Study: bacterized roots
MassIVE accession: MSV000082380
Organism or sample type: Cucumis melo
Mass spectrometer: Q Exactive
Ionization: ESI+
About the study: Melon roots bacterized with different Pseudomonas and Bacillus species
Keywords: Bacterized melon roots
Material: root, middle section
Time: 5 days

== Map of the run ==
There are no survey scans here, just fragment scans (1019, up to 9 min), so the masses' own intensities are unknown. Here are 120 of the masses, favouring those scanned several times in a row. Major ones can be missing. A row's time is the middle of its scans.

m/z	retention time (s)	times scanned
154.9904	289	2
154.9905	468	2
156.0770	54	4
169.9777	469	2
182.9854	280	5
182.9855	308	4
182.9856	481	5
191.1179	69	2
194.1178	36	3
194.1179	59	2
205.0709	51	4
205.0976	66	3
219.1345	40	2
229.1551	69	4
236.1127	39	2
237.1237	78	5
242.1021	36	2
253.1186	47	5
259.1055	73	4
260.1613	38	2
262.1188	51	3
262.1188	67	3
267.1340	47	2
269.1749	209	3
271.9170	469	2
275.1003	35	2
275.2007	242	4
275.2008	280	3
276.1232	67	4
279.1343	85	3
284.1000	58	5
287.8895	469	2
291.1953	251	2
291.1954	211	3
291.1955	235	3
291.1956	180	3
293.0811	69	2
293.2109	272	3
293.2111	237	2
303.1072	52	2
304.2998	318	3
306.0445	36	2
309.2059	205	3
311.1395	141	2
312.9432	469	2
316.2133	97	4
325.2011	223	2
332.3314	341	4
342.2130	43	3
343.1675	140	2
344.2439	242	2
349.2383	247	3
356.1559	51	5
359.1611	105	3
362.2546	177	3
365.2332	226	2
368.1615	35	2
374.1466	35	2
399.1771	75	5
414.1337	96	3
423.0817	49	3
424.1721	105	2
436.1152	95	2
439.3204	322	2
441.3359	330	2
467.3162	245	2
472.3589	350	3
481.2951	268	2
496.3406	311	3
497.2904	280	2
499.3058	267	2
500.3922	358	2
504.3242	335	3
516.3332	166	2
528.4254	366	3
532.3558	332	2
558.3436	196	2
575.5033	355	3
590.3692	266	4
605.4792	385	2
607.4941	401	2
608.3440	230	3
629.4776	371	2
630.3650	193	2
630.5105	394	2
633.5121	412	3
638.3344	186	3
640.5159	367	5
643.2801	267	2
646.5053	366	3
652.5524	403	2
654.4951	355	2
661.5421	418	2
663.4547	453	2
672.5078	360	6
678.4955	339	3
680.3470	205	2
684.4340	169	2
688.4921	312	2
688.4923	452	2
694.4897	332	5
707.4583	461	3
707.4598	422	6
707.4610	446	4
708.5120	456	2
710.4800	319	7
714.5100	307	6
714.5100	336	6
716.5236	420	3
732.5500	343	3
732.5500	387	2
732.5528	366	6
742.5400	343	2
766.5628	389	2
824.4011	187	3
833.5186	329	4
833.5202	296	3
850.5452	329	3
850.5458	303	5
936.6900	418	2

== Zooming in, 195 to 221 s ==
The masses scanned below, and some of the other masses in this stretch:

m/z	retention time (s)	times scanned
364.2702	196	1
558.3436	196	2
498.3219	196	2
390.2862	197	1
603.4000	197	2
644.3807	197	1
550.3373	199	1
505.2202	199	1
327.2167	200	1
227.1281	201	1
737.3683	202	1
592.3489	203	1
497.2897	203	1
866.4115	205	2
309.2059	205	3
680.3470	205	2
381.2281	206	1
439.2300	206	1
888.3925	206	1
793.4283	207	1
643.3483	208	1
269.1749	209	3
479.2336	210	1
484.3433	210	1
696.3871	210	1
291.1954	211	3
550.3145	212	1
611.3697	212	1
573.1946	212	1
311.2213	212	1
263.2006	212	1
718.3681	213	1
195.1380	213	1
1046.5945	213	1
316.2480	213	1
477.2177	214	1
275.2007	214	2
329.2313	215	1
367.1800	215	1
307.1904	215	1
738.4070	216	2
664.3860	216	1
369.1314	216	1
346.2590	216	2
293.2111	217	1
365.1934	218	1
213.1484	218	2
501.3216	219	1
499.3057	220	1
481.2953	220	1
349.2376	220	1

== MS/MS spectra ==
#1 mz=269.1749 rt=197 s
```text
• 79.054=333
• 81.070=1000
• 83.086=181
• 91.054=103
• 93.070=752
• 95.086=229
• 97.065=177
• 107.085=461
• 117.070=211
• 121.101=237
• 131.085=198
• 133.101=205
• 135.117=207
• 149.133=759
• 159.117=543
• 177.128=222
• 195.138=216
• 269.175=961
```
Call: Composition C15H25O4+; not identified further. (p = 1.00).
Peak formulas, by exact mass: 79.054: C6H7+; 81.070: C6H9+; 83.086: C6H11+; 91.054: C7H7+; 93.070: C7H9+; 95.086: C7H11+; 97.065: C6H9O+; 107.085: C8H11+; 117.070: C9H9+; 131.085: C10H11+; 133.101: C10H13+; 135.117: C10H15+; 149.133: C11H17+; 159.117: C12H15+; 177.128: C12H17O+ loss of C3H8O3; 195.138: C12H19O2+ loss of C3H6O2; 269.175: C15H25O4+ precursor

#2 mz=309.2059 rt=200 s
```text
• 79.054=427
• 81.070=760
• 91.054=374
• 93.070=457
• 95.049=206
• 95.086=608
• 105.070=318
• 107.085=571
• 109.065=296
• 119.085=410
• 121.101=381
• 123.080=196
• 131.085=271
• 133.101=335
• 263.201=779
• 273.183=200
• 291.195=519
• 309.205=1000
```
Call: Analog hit: FA 18:2;O3 | [M+H-2H2O]+ | delta +15.9949 | +O. Ion formula C18H29O4+. Probably an extra oxygen (hydroxylated or oxidized form); the site is not known. The formula is firmer than the structure.
Peak formulas, by exact mass: 79.054: C6H7+; 81.070: C6H9+; 91.054: C7H7+; 93.070: C7H9+; 95.049: C6H7O+; 95.086: C7H11+; 105.070: C8H9+; 107.085: C8H11+; 109.065: C7H9O+; 119.085: C9H11+; 123.080: C8H11O+; 131.085: C10H11+; 133.101: C10H13+; 263.201: C17H27O2+ loss of CH2O2; 291.195: C18H27O3+ loss of H2O; 309.205: C18H29O4+ precursor

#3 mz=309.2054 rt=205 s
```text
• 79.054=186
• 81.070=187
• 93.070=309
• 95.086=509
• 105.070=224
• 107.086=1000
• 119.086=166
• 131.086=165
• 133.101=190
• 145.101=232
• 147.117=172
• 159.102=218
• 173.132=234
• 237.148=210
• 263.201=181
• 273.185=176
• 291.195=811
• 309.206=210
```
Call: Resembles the [M+H-2H2O]+ spectrum of FA 18:2;O3 (m/z 293.2111); the precursor differs by +O. Ion formula C18H29O4+. Most simply an extra oxygen (hydroxylated or oxidized form), position undetermined. The scaffold is a hypothesis.
Peak formulas, by exact mass: 79.054: C6H7+; 81.070: C6H9+; 93.070: C7H9+; 95.086: C7H11+; 105.070: C8H9+; 107.086: C8H11+; 119.086: C9H11+; 131.086: C10H11+; 133.101: C10H13+; 145.101: C11H13+; 147.117: C11H15+; 173.132: C13H17+; 263.201: C17H27O2+ loss of CH2O2; 273.185: C18H25O2+ loss of 2 H2O; 291.195: C18H27O3+ loss of H2O; 309.206: C18H29O4+ precursor

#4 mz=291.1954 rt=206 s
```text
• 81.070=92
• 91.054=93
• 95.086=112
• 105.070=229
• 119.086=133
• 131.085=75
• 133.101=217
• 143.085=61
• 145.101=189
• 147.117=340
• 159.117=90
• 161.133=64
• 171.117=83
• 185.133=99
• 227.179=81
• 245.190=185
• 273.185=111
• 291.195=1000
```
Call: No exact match. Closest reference: a known compound, C=C1CCC2C(C)(C(=O)O)CCCC2(C)C1CCC(=CCO)CO ([M+H-H2O]+ 319.2268), shifted by -28.0313 (-C2H4). Ion formula C18H27O3+. Treat the relationship as a lead only.
Peak formulas, by exact mass: 81.070: C6H9+; 91.054: C7H7+; 95.086: C7H11+; 105.070: C8H9+; 119.086: C9H11+; 131.085: C10H11+; 133.101: C10H13+; 143.085: C11H11+; 145.101: C11H13+; 147.117: C11H15+; 159.117: C12H15+; 161.133: C12H17+; 171.117: C13H15+; 185.133: C14H17+; 227.179: C17H23+ loss of CH2O2 + H2O; 245.190: C17H25O+ loss of CH2O2; 273.185: C18H25O2+ loss of H2O; 291.195: C18H27O3+ precursor

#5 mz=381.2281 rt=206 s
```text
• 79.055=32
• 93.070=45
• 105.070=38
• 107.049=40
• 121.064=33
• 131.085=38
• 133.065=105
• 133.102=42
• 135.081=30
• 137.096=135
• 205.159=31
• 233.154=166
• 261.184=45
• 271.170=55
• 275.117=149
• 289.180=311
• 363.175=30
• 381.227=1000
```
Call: Fragments with one fitting formula: 137.096 C9H13O+, 135.081 C9H11O+, 133.102 C10H13+, 131.085 C10H11+, 105.070 C8H9+, 93.070 C7H9+, 79.055 C6H7+.

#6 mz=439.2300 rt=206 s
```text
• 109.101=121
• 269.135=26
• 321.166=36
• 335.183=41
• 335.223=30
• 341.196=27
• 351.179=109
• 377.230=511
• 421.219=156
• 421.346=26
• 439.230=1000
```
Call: Tentative composition C21H36NaO8+. (p = 0.71).
Peak formulas, by exact mass: 109.101: C8H13+; 269.135: C12H22NaO5+; 321.166: C16H26NaO5+; 335.183: C17H28NaO5+; 335.223: C20H31O4+; 341.196: C18H29O6+ loss of C3H7NaO2; 377.230: C20H34NaO5+ loss of CH2O3; 421.219: C21H34NaO7+ loss of H2O; 439.230: C21H36NaO8+ precursor

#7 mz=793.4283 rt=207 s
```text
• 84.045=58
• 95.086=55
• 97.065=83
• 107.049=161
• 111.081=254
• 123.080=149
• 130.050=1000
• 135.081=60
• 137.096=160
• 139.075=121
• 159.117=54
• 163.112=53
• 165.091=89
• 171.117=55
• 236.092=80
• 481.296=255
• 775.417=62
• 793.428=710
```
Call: Fragments with one fitting formula: 171.117 C13H15+, 163.112 C11H15O+, 159.117 C12H15+, 130.050 C5H8NO3+, 95.086 C7H11+, 84.045 C4H6NO+.

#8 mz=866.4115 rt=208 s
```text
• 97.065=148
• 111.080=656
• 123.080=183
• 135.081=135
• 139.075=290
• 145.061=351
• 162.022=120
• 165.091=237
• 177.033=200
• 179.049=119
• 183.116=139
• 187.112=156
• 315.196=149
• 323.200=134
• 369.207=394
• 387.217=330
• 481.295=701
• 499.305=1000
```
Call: Tentative composition C42H64N3O14S+. (p = 0.61).
Possible structures for C42H63N3O14S [M+H]+ (probability): CC(=O)OC(C)(C)C(CC(=O)C(C)(O)C1C(O)CC2(C)C3CC=C4C(CC(O)C(=O)C4(C)C)C3(C)C(=O)CC12C)SCC(NC(=O)CCC(N)C(=O)O)C(=O)NCC(=O)O (in silico) (0.15); other (0.85)
Peak formulas, by exact mass: 97.065: C6H9O+; 111.080: C7H11O+; 123.080: C8H11O+; 135.081: C9H11O+; 139.075: C8H11O2+; 145.061: C5H9N2O3+; 162.022: C5H8NO3S+; 165.091: C10H13O2+; 183.116: C14H15+; 187.112: C13H15O+; 315.196: C20H27O3+

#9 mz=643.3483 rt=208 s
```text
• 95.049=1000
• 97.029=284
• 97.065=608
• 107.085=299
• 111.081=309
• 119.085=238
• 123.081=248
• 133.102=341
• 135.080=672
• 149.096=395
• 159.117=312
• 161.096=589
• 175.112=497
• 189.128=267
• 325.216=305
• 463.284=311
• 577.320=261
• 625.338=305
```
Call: Composition C36H51O10+; not identified further. (p = 0.94).
Peak formulas, by exact mass: 95.049: C6H7O+; 97.029: C5H5O2+; 97.065: C6H9O+; 107.085: C8H11+; 111.081: C7H11O+; 119.085: C9H11+; 123.081: C8H11O+; 133.102: C10H13+; 135.080: C9H11O+; 149.096: C10H13O+; 159.117: C12H15+; 161.096: C11H13O+; 175.112: C12H15O+; 189.128: C13H17O+; 325.216: C22H29O2+; 463.284: C30H39O4+; 577.320: C35H45O7+; 625.338: C36H49O9+ loss of H2O

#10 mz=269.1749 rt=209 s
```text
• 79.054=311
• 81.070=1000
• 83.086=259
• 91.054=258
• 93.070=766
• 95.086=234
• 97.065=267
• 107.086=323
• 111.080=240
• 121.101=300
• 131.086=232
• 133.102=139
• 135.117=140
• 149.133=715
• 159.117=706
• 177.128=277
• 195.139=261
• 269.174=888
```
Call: Composition C15H25O4+; not identified further. (p = 1.00).
Peak formulas, by exact mass: 79.054: C6H7+; 81.070: C6H9+; 83.086: C6H11+; 91.054: C7H7+; 93.070: C7H9+; 95.086: C7H11+; 97.065: C6H9O+; 107.086: C8H11+; 111.080: C7H11O+; 131.086: C10H11+; 133.102: C10H13+; 135.117: C10H15+; 149.133: C11H17+; 159.117: C12H15+; 177.128: C12H17O+ loss of C3H8O3; 195.139: C12H19O2+ loss of C3H6O2; 269.174: C15H25O4+ precursor

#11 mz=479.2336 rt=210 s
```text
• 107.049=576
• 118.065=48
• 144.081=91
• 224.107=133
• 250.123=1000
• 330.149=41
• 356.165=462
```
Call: Likely formula C31H30N2O3 ([M+H]+, ion C31H31N2O3+). (p = 0.94).
Peak formulas, by exact mass: 107.049: C7H7O+; 118.065: C8H8N+; 144.081: C10H10N+; 224.107: C15H14NO+; 250.123: C17H16NO+; 330.149: C22H20NO2+; 356.165: C24H22NO2+

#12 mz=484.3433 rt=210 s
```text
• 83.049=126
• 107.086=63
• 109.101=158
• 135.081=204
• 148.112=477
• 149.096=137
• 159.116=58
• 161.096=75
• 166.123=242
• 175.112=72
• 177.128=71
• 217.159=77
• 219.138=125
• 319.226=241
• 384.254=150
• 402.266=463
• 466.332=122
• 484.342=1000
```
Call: Tentative composition C30H46NO4+. (p = 0.61).
Peak formulas, by exact mass: 83.049: C5H7O+; 107.086: C8H11+; 109.101: C8H13+; 135.081: C9H11O+; 148.112: C10H14N+; 149.096: C10H13O+; 159.116: C12H15+; 161.096: C11H13O+; 166.123: C10H16NO+; 175.112: C12H15O+; 177.128: C12H17O+; 217.159: C15H21O+; 219.138: C14H19O2+; 319.226: C20H31O3+; 384.254: C24H34NO3+; 402.266: C24H36NO4+ loss of C6H10; 466.332: C30H44NO3+ loss of H2O; 484.342: C30H46NO4+ precursor

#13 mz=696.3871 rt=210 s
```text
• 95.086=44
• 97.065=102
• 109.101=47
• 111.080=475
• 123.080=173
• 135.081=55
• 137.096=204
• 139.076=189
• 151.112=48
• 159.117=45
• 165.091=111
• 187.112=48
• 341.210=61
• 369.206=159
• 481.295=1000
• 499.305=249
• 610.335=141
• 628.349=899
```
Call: Candidate ion formulas, none certain: C36H59NO10P+, score 0.20. Fragments with one fitting formula: 137.096 C9H13O+, 97.065 C6H9O+.

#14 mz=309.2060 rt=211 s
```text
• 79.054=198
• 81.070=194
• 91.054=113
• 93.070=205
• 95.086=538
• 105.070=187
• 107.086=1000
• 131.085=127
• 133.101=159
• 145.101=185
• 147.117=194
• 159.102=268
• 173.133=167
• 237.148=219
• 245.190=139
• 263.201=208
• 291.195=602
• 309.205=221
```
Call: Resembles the [M+H-2H2O]+ spectrum of FA 18:2;O3 (m/z 293.2111); the precursor differs by +O. Ion formula C18H29O4+. Suggests an extra oxygen (hydroxylated or oxidized form). The link is tentative.
Peak formulas, by exact mass: 79.054: C6H7+; 81.070: C6H9+; 91.054: C7H7+; 93.070: C7H9+; 95.086: C7H11+; 105.070: C8H9+; 107.086: C8H11+; 131.085: C10H11+; 133.101: C10H13+; 145.101: C11H13+; 147.117: C11H15+; 173.133: C13H17+; 245.190: C17H25O+ loss of CH2O2 + H2O; 263.201: C17H27O2+ loss of CH2O2; 291.195: C18H27O3+ loss of H2O; 309.205: C18H29O4+ precursor

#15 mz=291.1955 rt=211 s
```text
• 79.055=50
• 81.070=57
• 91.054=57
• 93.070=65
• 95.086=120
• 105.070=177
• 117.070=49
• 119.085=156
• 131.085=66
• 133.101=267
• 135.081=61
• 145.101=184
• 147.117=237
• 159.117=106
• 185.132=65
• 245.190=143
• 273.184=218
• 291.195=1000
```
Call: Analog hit: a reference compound | C=C1CCC2C(C)(C(=O)O)CCCC2(C)C1CCC(=CCO)CO | [M+H-H2O]+ | delta -28.0313 | -C2H4. That gives C18H27O3+. The link is tentative.
Peak formulas, by exact mass: 79.055: C6H7+; 81.070: C6H9+; 91.054: C7H7+; 93.070: C7H9+; 95.086: C7H11+; 105.070: C8H9+; 117.070: C9H9+; 119.085: C9H11+; 131.085: C10H11+; 133.101: C10H13+; 135.081: C9H11O+; 145.101: C11H13+; 147.117: C11H15+; 159.117: C12H15+; 185.132: C14H17+; 245.190: C17H25O+ loss of CH2O2; 273.184: C18H25O2+ loss of H2O; 291.195: C18H27O3+ precursor

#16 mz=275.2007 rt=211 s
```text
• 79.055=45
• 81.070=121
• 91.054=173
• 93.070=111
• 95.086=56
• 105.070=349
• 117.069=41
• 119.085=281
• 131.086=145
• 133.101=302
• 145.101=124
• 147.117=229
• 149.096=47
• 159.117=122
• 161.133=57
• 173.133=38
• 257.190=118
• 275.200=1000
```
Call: Composition C18H27O2+; not identified further. (p = 1.00). Likely class: Fatty Acyls. Possibly formed in the source.
Peak formulas, by exact mass: 79.055: C6H7+; 81.070: C6H9+; 91.054: C7H7+; 93.070: C7H9+; 95.086: C7H11+; 105.070: C8H9+; 117.069: C9H9+; 119.085: C9H11+; 131.086: C10H11+; 133.101: C10H13+; 145.101: C11H13+; 147.117: C11H15+; 149.096: C10H13O+; 159.117: C12H15+; 161.133: C12H17+; 173.133: C13H17+; 257.190: C18H25O+ loss of H2O; 275.200: C18H27O2+ precursor

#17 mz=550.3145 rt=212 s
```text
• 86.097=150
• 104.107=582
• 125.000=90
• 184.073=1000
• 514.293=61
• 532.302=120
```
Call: Composition C26H49NO9P+; not identified further. (p = 0.93).
Peak formulas, by exact mass: 86.097: C5H12N+; 104.107: C5H14NO+; 125.000: C2H6O4P+; 184.073: C5H15NO4P+; 514.293: C26H45NO7P+ loss of 2 H2O; 532.302: C26H47NO8P+ loss of H2O

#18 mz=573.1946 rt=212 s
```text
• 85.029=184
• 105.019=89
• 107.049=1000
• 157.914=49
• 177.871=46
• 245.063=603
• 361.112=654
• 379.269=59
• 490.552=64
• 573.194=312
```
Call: Likely formula C27H34O12 ([M+Na]+, ion C27H34NaO12+). (p = 0.99).
Peak formulas, by exact mass: 85.029: C4H5O2+; 105.019: C3H5O4+; 107.049: C7H7O+; 245.063: C8H14NaO7+; 573.194: C27H34NaO12+ precursor

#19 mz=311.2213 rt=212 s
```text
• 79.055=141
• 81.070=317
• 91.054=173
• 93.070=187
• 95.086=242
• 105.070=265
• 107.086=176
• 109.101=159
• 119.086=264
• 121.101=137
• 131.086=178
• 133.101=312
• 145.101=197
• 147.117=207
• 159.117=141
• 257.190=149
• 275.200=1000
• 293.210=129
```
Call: Composition C18H31O4+; not identified further. (p = 1.00).
Peak formulas, by exact mass: 79.055: C6H7+; 81.070: C6H9+; 91.054: C7H7+; 93.070: C7H9+; 95.086: C7H11+; 105.070: C8H9+; 107.086: C8H11+; 109.101: C8H13+; 119.086: C9H11+; 131.086: C10H11+; 133.101: C10H13+; 145.101: C11H13+; 147.117: C11H15+; 159.117: C12H15+; 257.190: C18H25O+ loss of 3 H2O; 275.200: C18H27O2+ loss of 2 H2O; 293.210: C18H29O3+ loss of H2O

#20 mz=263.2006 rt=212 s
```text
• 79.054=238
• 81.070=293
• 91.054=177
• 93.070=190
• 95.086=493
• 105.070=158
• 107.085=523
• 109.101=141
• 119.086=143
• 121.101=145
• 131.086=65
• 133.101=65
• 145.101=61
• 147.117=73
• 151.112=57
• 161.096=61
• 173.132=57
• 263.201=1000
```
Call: Composition C17H27O2+; not identified further. (p = 1.00).
Peak formulas, by exact mass: 79.054: C6H7+; 81.070: C6H9+; 91.054: C7H7+; 93.070: C7H9+; 95.086: C7H11+; 105.070: C8H9+; 107.085: C8H11+; 109.101: C8H13+; 119.086: C9H11+; 131.086: C10H11+; 133.101: C10H13+; 145.101: C11H13+; 147.117: C11H15+; 151.112: C10H15O+; 161.096: C11H13O+; 173.132: C13H17+ loss of C4H10O2; 263.201: C17H27O2+ precursor

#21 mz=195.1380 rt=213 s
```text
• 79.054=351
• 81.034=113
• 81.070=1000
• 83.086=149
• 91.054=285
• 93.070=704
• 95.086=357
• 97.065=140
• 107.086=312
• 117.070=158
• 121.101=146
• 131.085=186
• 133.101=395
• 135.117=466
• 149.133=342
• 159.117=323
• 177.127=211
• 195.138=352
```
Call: Composition C12H19O2+; not identified further. (p = 1.00).
Peak formulas, by exact mass: 79.054: C6H7+; 81.034: C5H5O+; 81.070: C6H9+; 83.086: C6H11+; 91.054: C7H7+; 93.070: C7H9+; 95.086: C7H11+; 97.065: C6H9O+ loss of C6H10O; 107.086: C8H11+ loss of C4H8O2; 117.070: C9H9+; 131.085: C10H11+; 133.101: C10H13+ loss of C2H6O2; 135.117: C10H15+ loss of C2H4O2; 149.133: C11H17+ loss of CH2O2; 159.117: C12H15+ loss of 2 H2O; 177.127: C12H17O+ loss of H2O; 195.138: C12H19O2+ precursor

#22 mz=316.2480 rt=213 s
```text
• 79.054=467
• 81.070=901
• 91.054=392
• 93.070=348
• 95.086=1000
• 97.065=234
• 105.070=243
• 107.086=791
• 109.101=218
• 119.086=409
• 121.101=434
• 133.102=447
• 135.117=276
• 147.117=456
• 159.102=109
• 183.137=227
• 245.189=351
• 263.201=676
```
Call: Likely formula C17H30O4 ([M+NH4]+, ion C17H34NO4+). (p = 0.96).
Peak formulas, by exact mass: 79.054: C6H7+; 81.070: C6H9+; 91.054: C7H7+; 93.070: C7H9+; 95.086: C7H11+; 97.065: C6H9O+; 105.070: C8H9+; 107.086: C8H11+; 109.101: C8H13+; 119.086: C9H11+; 133.102: C10H13+; 135.117: C10H15+; 147.117: C11H15+; 159.102: C8H15O3+; 183.137: C11H19O2+; 245.189: C17H25O+; 263.201: C17H27O2+ loss of 2 H2O + NH3

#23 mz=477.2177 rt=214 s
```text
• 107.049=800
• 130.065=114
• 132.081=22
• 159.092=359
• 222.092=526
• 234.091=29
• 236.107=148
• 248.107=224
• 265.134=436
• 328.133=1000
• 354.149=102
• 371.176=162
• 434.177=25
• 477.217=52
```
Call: Likely formula C31H28N2O3 ([M+H]+, ion C31H29N2O3+). (p = 0.91).
Peak formulas, by exact mass: 107.049: C7H7O+; 130.065: C9H8N+; 159.092: C10H11N2+; 222.092: C15H12NO+; 236.107: C16H14NO+; 248.107: C17H14NO+; 265.134: C17H17N2O+; 328.133: C22H18NO2+; 354.149: C24H20NO2+; 371.176: C24H23N2O2+; 477.217: C31H29N2O3+ precursor

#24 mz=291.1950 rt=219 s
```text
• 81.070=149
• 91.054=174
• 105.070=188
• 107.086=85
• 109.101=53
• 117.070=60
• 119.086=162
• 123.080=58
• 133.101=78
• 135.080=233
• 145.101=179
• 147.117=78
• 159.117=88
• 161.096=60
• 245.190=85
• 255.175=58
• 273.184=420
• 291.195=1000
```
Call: Level 3: related to the [M+H-H2O]+ ion of ilicic acid, C=C(C(=O)O)C1CCC2(C)CCCC(C)(O)C2C1, with +C3H4O (+56.0262 Da). That gives C18H27O3+. The formula is firmer than the structure.
Peak formulas, by exact mass: 81.070: C6H9+; 91.054: C7H7+; 105.070: C8H9+; 107.086: C8H11+; 109.101: C8H13+; 117.070: C9H9+; 119.086: C9H11+; 133.101: C10H13+; 135.080: C9H11O+; 145.101: C11H13+; 147.117: C11H15+; 159.117: C12H15+; 161.096: C11H13O+; 245.190: C17H25O+ loss of CH2O2; 255.175: C18H23O+ loss of 2 H2O; 273.184: C18H25O2+ loss of H2O; 291.195: C18H27O3+ precursor

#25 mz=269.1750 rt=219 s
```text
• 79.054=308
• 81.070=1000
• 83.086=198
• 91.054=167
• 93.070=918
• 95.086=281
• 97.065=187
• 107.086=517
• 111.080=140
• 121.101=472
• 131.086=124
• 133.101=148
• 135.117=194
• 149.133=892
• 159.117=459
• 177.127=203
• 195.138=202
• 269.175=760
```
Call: Composition C15H25O4+; not identified further. (p = 1.00).
Peak formulas, by exact mass: 79.054: C6H7+; 81.070: C6H9+; 83.086: C6H11+; 91.054: C7H7+; 93.070: C7H9+; 95.086: C7H11+; 97.065: C6H9O+; 107.086: C8H11+; 111.080: C7H11O+; 131.086: C10H11+; 133.101: C10H13+; 135.117: C10H15+; 149.133: C11H17+; 159.117: C12H15+; 177.127: C12H17O+ loss of C3H8O3; 195.138: C12H19O2+ loss of C3H6O2; 269.175: C15H25O4+ precursor

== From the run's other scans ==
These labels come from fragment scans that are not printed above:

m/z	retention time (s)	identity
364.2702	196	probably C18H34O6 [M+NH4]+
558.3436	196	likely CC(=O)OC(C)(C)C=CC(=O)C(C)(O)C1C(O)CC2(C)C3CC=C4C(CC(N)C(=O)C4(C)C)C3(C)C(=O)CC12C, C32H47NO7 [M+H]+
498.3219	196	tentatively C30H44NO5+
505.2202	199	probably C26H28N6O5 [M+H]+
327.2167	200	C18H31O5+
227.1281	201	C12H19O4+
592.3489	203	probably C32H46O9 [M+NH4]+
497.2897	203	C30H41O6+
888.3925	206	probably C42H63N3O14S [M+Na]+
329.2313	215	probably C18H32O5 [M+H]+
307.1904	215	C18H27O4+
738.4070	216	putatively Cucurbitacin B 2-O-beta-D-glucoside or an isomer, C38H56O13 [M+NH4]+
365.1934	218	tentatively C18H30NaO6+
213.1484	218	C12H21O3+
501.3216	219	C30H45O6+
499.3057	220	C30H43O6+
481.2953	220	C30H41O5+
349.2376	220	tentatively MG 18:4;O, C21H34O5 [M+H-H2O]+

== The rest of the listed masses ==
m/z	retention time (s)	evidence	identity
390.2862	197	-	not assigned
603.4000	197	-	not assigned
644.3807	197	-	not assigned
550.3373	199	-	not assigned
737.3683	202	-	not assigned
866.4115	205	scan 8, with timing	probably [M+H]+ of the molecule that gives 888.3925 (C42H63N3O14S)
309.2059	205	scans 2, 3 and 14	C18H29O4+
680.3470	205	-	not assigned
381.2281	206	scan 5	not assigned
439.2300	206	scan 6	tentatively C21H36NaO8+
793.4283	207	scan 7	not assigned
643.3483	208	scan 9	C36H51O10+
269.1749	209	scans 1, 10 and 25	C15H25O4+
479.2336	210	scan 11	probably C31H30N2O3 [M+H]+
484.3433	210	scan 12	tentatively C30H46NO4+
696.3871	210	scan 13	not assigned
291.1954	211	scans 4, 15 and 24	C18H27O3+
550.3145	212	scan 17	C26H49NO9P+
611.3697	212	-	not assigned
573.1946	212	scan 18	probably C27H34O12 [M+Na]+
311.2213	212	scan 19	C18H31O4+
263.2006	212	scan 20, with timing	probably [M+H-2H2O]+ of the molecule that gives 316.2480 (C17H30O4)
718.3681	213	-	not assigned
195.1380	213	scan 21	C12H19O2+
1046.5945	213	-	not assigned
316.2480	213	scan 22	probably C17H30O4 [M+NH4]+
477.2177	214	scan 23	probably C31H28N2O3 [M+H]+
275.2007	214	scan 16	C18H27O2+
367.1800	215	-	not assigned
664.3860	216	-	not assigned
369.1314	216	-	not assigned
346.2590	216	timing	probably [M+NH4]+ of the molecule that gives 329.2313 (C18H32O5)
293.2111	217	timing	probably [M+H-2H2O]+ of the molecule that gives 329.2313 (C18H32O5)

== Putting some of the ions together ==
- At 206 s, 2 masses probably come from one molecule, C42H63N3O14S: 888.3925 [M+Na]+ and 866.4115 [M+H]+.
- At 213 s, 2 masses probably come from one molecule, C17H30O4: 316.2480 [M+NH4]+ and 263.2006 [M+H-2H2O]+.
- At 215 s, 3 masses probably come from one molecule, C18H32O5: 329.2313 [M+H]+, 346.2590 [M+NH4]+ and 293.2111 [M+H-2H2O]+.